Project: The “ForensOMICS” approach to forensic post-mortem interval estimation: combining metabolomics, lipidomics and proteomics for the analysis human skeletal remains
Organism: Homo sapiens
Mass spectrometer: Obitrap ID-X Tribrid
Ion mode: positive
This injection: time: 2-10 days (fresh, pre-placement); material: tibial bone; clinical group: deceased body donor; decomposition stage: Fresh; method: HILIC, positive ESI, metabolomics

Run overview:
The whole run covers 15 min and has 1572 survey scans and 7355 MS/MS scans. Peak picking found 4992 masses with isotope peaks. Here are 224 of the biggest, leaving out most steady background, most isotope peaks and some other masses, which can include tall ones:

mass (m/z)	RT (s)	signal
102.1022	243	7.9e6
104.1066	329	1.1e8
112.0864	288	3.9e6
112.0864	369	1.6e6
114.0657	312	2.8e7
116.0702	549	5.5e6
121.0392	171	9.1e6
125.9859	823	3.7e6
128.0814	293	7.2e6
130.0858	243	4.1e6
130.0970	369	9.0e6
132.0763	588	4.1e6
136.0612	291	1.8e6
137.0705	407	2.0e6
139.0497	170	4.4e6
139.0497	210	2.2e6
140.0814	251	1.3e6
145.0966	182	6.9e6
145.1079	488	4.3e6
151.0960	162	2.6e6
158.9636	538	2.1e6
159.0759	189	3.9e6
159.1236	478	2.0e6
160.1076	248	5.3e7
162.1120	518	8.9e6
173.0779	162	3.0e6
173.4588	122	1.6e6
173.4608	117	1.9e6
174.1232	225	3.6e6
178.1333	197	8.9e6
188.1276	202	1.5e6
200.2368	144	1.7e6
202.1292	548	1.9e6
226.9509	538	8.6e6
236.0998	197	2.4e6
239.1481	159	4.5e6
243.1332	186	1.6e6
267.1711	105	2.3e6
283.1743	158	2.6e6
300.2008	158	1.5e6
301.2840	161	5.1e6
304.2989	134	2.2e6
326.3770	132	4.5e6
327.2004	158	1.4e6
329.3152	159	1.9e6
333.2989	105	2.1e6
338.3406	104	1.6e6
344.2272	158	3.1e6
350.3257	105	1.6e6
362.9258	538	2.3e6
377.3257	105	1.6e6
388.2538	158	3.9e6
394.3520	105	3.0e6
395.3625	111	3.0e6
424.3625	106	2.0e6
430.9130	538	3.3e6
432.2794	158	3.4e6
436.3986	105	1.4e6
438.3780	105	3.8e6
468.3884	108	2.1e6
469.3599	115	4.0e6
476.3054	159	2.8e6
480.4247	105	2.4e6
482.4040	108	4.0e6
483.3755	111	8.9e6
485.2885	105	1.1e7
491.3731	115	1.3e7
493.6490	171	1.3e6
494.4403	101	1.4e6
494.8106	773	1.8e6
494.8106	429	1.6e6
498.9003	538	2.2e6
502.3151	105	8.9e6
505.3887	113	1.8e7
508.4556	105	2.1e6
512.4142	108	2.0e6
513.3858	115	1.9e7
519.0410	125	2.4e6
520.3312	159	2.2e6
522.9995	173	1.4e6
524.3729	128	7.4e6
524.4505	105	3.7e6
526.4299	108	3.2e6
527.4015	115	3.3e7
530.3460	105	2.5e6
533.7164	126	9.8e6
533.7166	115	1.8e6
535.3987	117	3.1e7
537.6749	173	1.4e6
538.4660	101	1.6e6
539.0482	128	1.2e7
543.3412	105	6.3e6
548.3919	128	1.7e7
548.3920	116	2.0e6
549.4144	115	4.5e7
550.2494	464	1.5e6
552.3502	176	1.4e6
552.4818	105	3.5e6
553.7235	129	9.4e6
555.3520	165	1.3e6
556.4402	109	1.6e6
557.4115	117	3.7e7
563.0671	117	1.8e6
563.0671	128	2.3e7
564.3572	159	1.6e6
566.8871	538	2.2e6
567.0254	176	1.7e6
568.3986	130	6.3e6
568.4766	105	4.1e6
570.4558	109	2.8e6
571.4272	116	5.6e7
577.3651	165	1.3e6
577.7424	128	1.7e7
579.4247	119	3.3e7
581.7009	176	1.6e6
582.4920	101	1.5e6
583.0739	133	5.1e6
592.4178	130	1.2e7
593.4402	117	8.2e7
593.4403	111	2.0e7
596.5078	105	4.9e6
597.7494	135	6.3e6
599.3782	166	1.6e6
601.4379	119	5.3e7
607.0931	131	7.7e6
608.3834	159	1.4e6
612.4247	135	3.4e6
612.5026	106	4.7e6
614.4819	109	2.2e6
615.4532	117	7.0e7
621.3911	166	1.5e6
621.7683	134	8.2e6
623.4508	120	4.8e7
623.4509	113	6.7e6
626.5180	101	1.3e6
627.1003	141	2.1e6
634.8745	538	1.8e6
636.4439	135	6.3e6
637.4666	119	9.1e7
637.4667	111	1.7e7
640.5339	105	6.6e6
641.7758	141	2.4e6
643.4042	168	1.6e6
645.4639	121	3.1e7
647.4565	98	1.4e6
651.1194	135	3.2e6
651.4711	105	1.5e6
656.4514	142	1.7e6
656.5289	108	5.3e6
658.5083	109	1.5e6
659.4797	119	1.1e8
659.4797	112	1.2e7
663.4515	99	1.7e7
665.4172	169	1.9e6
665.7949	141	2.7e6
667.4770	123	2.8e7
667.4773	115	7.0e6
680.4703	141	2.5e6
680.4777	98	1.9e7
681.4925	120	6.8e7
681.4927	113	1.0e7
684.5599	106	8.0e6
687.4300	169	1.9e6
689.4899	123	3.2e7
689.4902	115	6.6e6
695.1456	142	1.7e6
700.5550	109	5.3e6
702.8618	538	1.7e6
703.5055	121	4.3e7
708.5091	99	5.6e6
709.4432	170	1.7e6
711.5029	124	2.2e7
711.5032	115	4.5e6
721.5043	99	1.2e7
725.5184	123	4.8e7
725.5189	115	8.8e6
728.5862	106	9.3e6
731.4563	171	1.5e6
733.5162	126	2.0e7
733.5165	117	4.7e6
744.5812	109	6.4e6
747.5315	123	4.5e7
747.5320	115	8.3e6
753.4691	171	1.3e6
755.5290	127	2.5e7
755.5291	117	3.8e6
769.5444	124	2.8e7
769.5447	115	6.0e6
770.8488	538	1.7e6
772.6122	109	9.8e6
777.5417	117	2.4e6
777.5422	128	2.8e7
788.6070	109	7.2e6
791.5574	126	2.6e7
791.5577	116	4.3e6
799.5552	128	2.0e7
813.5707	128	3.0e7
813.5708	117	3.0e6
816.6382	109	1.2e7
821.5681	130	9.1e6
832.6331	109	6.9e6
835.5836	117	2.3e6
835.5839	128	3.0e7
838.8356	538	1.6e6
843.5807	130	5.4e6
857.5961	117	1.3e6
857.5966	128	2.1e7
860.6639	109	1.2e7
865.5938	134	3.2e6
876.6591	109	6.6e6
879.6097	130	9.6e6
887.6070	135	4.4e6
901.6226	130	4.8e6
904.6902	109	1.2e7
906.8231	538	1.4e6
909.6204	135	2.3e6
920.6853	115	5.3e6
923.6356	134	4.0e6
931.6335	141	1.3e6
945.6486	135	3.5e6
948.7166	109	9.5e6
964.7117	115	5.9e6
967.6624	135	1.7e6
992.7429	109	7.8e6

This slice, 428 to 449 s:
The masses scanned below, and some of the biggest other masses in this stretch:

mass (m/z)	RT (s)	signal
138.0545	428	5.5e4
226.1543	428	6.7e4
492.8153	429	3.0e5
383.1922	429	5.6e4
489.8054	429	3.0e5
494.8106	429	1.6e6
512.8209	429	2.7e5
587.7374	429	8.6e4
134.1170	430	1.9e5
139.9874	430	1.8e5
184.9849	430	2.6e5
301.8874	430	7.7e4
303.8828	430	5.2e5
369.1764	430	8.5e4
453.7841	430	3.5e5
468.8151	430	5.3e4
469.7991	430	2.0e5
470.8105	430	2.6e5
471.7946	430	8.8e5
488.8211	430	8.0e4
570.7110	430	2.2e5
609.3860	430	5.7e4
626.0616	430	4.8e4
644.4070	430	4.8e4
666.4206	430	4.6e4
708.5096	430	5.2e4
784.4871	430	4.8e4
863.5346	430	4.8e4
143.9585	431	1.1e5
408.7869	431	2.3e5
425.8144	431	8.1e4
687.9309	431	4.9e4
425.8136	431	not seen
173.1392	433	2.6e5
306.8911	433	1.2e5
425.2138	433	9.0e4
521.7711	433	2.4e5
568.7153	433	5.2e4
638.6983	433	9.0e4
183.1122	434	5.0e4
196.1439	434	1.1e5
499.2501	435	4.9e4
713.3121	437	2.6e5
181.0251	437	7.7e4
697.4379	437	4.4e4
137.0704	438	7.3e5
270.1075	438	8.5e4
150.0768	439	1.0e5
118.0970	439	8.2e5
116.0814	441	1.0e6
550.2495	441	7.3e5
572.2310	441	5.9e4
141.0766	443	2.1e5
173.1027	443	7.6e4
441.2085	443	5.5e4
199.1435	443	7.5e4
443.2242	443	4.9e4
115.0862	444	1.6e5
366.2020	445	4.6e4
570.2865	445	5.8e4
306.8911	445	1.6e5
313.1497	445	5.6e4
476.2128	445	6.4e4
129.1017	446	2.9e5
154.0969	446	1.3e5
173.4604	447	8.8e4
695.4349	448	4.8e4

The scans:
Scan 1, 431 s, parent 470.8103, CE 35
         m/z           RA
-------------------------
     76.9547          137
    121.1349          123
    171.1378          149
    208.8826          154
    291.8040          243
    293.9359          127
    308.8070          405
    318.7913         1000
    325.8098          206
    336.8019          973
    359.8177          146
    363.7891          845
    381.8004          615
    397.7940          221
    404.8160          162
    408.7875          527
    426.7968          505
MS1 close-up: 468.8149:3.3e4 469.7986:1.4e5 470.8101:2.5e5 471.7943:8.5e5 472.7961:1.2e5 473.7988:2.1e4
Reads as inorganic or metal-containing ion. (p = 0.80)

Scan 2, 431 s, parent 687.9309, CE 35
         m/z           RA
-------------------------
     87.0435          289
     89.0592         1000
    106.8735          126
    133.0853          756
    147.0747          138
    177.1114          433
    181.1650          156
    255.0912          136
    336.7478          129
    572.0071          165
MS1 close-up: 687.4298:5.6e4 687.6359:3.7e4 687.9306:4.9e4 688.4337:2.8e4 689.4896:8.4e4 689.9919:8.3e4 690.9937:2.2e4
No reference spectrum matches. Formula: undetermined. The spectrum may be mixed.

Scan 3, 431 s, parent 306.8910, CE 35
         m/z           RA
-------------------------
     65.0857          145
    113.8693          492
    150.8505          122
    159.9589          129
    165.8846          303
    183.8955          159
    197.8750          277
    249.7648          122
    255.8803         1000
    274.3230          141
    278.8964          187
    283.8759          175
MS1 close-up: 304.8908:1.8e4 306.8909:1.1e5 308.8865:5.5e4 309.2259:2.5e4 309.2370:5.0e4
Reads as inorganic or metal-containing ion. (p = 0.80)

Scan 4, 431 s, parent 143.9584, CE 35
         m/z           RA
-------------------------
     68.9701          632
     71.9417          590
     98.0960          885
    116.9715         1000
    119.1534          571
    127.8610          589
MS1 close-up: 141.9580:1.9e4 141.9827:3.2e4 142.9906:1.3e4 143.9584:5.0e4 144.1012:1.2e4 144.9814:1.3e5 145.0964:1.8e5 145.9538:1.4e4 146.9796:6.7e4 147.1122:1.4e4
Reads as inorganic or metal-containing ion. (p = 0.65)

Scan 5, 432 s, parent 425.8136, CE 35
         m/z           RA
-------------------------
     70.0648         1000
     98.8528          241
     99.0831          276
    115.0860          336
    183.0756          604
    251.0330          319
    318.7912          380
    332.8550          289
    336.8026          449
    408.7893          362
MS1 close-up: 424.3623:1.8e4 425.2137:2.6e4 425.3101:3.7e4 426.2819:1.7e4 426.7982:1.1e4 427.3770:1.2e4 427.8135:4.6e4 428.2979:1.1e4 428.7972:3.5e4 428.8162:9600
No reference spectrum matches. Formula: undetermined.

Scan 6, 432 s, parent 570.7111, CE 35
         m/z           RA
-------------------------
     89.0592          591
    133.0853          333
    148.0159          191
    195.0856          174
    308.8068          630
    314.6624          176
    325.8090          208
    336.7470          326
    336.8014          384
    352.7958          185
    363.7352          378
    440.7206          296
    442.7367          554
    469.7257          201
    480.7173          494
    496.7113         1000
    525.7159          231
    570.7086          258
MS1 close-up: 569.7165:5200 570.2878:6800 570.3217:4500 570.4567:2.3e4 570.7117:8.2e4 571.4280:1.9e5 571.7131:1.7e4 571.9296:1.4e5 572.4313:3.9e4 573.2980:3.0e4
Reads as inorganic or metal-containing ion. (p = 0.80)

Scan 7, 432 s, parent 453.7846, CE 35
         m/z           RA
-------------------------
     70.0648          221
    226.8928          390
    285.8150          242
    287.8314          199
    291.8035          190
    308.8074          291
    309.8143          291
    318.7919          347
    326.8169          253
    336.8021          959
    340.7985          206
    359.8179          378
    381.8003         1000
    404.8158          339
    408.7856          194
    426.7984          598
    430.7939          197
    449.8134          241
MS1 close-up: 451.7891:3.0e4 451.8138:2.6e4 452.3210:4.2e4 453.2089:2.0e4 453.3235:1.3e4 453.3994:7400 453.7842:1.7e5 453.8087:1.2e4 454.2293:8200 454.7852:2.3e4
Reads as inorganic or metal-containing ion. (p = 0.80)

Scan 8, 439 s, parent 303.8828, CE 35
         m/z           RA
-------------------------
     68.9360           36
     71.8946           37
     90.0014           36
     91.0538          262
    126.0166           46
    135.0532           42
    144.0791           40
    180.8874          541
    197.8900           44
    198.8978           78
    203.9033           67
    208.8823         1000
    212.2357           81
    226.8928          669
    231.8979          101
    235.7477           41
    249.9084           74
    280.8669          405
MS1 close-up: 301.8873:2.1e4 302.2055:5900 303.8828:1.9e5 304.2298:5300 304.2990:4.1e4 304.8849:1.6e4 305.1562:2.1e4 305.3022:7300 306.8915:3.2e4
Reads as inorganic or metal-containing ion. (p = 0.80)

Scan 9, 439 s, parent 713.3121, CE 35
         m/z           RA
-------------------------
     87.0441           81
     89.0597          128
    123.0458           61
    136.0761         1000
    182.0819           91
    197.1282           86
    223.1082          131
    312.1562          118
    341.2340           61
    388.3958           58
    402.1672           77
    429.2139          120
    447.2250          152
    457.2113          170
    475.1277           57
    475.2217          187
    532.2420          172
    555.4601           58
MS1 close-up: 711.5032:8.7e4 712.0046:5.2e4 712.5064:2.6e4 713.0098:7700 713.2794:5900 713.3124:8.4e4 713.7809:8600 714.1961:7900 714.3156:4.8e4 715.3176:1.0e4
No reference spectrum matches. Formula: undetermined.

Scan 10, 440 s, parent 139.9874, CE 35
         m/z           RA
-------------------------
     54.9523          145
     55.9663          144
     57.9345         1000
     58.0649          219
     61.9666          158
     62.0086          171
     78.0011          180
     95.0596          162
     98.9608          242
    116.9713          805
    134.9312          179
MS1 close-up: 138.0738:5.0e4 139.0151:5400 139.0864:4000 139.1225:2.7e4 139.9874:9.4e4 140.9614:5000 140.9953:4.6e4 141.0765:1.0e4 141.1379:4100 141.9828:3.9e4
Reads as inorganic or metal-containing ion. This scan alone may not settle the call. (p = 0.78)

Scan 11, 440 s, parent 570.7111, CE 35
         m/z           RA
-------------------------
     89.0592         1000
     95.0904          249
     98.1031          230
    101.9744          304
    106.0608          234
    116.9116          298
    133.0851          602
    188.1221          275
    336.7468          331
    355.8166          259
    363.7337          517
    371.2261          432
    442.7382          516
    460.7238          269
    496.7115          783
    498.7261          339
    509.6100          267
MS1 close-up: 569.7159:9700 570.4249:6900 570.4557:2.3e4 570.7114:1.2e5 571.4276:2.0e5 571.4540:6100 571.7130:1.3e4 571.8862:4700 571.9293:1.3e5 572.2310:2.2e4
Reads as inorganic or metal-containing ion. This scan alone may not settle the call. (p = 0.78)

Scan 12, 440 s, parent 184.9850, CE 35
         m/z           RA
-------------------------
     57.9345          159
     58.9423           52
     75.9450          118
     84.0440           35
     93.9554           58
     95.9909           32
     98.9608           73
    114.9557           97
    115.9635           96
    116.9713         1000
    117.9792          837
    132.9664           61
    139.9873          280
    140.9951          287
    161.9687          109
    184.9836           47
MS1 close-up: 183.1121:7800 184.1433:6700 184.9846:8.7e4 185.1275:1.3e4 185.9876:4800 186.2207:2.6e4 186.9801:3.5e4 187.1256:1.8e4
Reads as inorganic or metal-containing ion. (p = 0.80)

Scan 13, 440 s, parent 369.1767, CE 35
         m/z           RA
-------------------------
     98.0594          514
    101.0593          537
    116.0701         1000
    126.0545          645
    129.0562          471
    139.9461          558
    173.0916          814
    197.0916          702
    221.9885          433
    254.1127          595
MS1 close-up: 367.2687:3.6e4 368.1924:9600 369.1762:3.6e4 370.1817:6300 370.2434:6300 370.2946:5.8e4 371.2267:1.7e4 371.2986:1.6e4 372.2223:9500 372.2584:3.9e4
C16H25N4O6+; most likely C16H24N4O6 as [M+H]+. No structure assigned. (p = 0.89).
Structure candidates for C16H24N4O6 [M+H]+, most likely first:
- CC(NC(=O)C1CCCN1C=O)C(=O)NCC(=O)N1CCCC1C(=O)O (in silico) (22%)
- something else (78%)
Assigned peaks:
- 98.0594 C5H8NO+
- 101.0593 C5H9O2+
- 116.0701 C5H10NO2+
- 126.0545 C6H8NO2+
- 129.0562 C9H7N+•
- 173.0916 C7H13N2O3+ loss of C9H12N2O3
- 197.0916 C9H13N2O3+ loss of C7H12N2O3
- 254.1127 C11H16N3O4+ loss of C5H9NO2

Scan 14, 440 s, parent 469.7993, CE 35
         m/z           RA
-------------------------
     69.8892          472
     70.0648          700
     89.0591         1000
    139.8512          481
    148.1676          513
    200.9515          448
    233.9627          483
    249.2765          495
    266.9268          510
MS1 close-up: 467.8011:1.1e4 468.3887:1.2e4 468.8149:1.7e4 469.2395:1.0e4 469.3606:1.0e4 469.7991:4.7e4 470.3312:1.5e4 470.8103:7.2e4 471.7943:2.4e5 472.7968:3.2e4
Reads as inorganic or metal-containing ion. This scan alone may not settle the call. (p = 0.78)

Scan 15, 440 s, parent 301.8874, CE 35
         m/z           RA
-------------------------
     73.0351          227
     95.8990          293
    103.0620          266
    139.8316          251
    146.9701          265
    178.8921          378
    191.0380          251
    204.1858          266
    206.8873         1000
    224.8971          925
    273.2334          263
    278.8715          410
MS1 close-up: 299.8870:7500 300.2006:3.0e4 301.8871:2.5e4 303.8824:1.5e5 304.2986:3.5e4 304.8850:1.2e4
Reads as inorganic or metal-containing ion. (p = 0.80)

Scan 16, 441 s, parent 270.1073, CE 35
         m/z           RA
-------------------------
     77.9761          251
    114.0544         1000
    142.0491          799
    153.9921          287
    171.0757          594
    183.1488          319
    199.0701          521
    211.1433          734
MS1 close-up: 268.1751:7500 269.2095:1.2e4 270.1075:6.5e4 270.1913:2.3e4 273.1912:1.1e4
Ion formula probably C11H16N3O5+. (p = 0.51).
Assigned peaks:
- 114.0544 C5H8NO2+ loss of C6H8N2O3
- 142.0491 C6H8NO3+ loss of C5H8N2O2
- 171.0757 C7H11N2O3+ loss of C4H5NO2
- 199.0701 C8H11N2O4+ loss of C3H5NO

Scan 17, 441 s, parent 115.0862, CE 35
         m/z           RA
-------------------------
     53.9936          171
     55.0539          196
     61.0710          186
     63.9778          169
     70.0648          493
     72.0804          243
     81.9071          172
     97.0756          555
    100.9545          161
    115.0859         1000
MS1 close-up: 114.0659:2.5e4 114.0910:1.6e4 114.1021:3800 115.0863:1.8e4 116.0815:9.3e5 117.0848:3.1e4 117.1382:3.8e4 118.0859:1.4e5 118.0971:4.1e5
C5H11N2O+; most likely C5H10N2O as [M+H]+. No structure assigned. This scan alone may not settle the call. (p = 0.89).
Assigned peaks:
- 55.0539 C4H7+ loss of CH4N2O
- 70.0648 C4H8N+ loss of CH3NO
- 72.0804 C4H10N+ loss of HNCO
- 97.0756 C5H9N2+ loss of H2O
- 115.0859 C5H11N2O+ (precursor)

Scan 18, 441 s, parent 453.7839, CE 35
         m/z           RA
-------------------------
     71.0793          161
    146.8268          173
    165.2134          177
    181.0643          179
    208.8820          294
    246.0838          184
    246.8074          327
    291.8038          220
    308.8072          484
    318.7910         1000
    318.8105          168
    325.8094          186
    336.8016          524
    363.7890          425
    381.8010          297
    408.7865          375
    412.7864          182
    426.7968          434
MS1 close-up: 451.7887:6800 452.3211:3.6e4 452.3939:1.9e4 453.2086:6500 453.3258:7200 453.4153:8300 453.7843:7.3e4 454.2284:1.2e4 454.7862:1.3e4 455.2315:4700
Reads as inorganic or metal-containing ion. (p = 0.80)

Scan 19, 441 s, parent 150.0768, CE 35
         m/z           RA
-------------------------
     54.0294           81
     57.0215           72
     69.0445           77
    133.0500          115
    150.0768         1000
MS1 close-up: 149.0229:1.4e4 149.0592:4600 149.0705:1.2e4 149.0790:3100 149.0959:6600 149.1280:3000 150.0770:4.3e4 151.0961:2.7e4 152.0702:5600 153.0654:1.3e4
C6H8N5+; most likely C6H7N5 as [M+H]+. No structure assigned. (p = 0.86).
Assigned peaks:
- 69.0445 C3H5N2+ loss of C3H3N3
- 133.0500 C6H5N4+ loss of NH3
- 150.0768 C6H8N5+ (precursor)

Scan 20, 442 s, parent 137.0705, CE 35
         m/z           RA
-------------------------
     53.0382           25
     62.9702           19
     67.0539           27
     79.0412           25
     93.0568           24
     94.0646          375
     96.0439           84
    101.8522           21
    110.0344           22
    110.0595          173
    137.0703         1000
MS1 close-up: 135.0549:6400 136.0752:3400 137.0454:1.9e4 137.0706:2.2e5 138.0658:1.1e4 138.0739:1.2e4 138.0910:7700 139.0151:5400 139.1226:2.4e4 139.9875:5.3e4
[M]+ of C7H9N2O, probably 1-Methylnicotinamide, C[n+]1cccc(C(N)=O)c1. (p = 0.88).
Structure candidates for C7H9N2O [M]+, most likely first:
- 1-Methylnicotinamide, C[n+]1cccc(C(N)=O)c1 (88%)
- something else (12%)
Assigned peaks:
- 53.0382 C4H5+ loss of C3H4N2O
- 67.0539 C5H7+ loss of C2H2N2O
- 94.0646 C6H8N+ loss of HNCO
- 96.0439 C5H6NO+ loss of C2H3N
- 110.0595 C6H8NO+ loss of HCN
- 137.0703 C7H9N2O+ (precursor)

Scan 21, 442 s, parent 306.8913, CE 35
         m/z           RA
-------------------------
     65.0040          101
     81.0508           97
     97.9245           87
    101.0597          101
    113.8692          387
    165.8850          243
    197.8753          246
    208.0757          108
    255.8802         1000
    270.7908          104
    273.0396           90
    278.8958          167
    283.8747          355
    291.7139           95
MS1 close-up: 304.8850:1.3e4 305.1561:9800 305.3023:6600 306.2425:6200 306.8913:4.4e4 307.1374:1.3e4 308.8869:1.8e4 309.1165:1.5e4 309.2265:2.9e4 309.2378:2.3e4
Reads as inorganic or metal-containing ion. (p = 0.80)

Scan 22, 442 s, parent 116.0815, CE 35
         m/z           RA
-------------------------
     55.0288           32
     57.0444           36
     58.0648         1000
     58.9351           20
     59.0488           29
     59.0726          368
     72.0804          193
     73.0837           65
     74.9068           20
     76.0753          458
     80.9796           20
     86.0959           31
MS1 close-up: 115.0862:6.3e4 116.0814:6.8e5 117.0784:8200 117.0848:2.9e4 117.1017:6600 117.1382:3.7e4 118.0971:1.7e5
C4H10N3O+; most likely C4H9N3O as [M+H]+. No structure assigned. This scan alone may not settle the call. (p = 0.81).
Assigned peaks:
- 58.0648 C3H8N+ loss of CH2N2O
- 76.0753 C3H10NO+ loss of CN2

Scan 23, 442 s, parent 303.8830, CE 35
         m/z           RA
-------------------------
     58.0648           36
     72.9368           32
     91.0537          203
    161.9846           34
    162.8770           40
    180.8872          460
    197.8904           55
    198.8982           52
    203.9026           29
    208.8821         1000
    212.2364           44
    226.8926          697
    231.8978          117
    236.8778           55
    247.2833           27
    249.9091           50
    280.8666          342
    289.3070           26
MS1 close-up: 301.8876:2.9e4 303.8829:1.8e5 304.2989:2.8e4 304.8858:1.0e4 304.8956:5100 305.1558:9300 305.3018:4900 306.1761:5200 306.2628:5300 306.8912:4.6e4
Reads as inorganic or metal-containing ion. (p = 0.80)

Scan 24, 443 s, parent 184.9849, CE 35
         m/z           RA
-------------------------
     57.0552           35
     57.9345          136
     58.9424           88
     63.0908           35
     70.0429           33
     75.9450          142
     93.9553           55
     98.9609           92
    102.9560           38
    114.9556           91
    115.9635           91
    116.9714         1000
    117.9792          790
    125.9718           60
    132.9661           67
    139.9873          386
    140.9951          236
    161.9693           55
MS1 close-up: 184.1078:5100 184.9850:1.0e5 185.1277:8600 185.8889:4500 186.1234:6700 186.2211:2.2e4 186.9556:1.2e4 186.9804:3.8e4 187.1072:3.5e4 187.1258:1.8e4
Reads as inorganic or metal-containing ion. (p = 0.80)

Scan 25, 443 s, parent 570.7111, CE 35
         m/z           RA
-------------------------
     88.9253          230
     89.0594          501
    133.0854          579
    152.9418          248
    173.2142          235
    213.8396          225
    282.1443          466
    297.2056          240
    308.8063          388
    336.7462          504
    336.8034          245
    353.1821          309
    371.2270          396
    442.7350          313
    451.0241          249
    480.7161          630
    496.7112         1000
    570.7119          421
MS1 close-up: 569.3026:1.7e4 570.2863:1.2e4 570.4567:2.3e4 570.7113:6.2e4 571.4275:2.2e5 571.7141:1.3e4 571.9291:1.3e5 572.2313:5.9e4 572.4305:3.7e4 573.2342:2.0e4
Reads as inorganic or metal-containing ion. This scan alone may not settle the call. (p = 0.78)

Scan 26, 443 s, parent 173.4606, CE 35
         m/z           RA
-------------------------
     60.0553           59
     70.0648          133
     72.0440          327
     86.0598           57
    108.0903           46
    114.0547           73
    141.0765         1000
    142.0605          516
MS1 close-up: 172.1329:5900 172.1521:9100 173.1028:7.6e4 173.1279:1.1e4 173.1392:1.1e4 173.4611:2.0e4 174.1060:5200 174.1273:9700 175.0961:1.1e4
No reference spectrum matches. Formula: undetermined. The spectrum may be mixed.

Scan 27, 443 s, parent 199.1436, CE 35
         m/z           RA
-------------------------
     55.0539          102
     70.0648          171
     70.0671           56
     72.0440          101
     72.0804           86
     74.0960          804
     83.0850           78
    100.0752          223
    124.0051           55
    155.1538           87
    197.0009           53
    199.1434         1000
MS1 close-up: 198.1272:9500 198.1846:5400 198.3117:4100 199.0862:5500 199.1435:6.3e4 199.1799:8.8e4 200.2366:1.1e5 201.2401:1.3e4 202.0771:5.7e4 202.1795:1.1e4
Ion formula C10H19N2O2+; adduct and structure open. (p = 0.98).
Assigned peaks:
- 55.0539 C4H7+ loss of C6H12N2O2
- 70.0648 C4H8N+ loss of C6H11NO2
- 72.0440 C3H6NO+ loss of C7H13NO
- 72.0804 C4H10N+ loss of C6H9NO2
- 74.0960 C4H12N+ loss of C6H7NO2
- 83.0850 C6H11+ loss of C4H8N2O2
- 100.0752 C5H10NO+ loss of C5H9NO
- 155.1538 C9H19N2+ loss of CO2
- 199.1434 C10H19N2O2+ (precursor)

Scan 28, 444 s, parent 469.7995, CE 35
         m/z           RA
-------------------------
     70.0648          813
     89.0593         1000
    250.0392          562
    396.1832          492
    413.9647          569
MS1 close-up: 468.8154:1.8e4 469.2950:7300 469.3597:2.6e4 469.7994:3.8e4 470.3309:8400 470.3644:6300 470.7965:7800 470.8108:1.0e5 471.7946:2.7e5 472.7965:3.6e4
Reads as inorganic or metal-containing ion. This scan alone may not settle the call. (p = 0.78) The spectrum may be mixed.

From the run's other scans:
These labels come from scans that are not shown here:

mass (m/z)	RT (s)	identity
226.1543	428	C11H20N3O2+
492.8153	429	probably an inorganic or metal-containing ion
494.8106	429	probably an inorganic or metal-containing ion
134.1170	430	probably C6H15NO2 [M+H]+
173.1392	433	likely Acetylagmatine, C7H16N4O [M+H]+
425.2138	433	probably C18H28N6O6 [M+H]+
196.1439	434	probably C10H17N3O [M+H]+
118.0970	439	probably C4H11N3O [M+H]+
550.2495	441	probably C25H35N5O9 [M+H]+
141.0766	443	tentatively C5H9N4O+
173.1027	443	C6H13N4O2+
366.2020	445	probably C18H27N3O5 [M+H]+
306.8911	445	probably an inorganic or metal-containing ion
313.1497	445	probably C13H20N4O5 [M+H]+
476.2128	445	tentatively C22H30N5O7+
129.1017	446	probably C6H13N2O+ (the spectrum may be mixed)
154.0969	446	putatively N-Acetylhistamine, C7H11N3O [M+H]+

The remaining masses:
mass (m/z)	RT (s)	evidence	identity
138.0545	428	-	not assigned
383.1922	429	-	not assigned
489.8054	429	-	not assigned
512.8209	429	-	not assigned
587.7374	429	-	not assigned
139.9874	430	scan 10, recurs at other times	probably an inorganic or metal-containing ion (perhaps background, or a peak's tail)
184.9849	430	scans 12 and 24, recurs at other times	probably an inorganic or metal-containing ion (perhaps background, or a peak's tail)
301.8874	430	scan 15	probably an inorganic or metal-containing ion
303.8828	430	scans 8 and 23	probably an inorganic or metal-containing ion
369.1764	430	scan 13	probably C16H24N4O6 [M+H]+
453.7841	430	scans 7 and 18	probably an inorganic or metal-containing ion
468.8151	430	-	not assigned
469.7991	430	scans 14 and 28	probably an inorganic or metal-containing ion
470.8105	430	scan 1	probably an inorganic or metal-containing ion
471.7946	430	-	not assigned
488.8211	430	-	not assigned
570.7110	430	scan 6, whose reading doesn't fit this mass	not assigned
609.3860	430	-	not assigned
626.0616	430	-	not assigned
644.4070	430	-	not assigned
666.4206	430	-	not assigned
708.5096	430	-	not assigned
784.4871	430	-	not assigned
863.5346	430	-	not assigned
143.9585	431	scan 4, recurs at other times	probably an inorganic or metal-containing ion (perhaps background, or a peak's tail)
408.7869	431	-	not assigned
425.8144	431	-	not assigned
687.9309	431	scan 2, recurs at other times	not assigned (perhaps background, or a peak's tail)
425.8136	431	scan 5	not assigned
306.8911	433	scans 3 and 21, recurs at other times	probably an inorganic or metal-containing ion (perhaps background, or a peak's tail)
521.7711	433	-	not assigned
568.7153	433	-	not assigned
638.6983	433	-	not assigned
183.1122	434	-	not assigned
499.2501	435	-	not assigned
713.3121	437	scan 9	not assigned
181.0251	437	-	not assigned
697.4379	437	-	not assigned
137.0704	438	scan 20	likely 1-Methylnicotinamide, C7H9N2O [M]+
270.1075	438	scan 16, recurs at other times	tentatively C11H16N3O5+ (perhaps background, or a peak's tail)
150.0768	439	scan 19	probably C6H7N5 [M+H]+
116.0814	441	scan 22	probably C4H9N3O [M+H]+
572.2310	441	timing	probably [M+Na]+ of the molecule that gives 550.2495 (C25H35N5O9)
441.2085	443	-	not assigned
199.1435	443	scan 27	C10H19N2O2+
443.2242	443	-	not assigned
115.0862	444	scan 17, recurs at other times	probably C5H10N2O [M+H]+ (perhaps background, or a peak's tail)
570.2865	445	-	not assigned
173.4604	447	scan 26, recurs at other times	not assigned (perhaps background, or a peak's tail)
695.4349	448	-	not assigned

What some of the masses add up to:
- At 441 s, 2 masses probably come from one molecule, C25H35N5O9: 550.2495 [M+H]+ and 572.2310 [M+Na]+.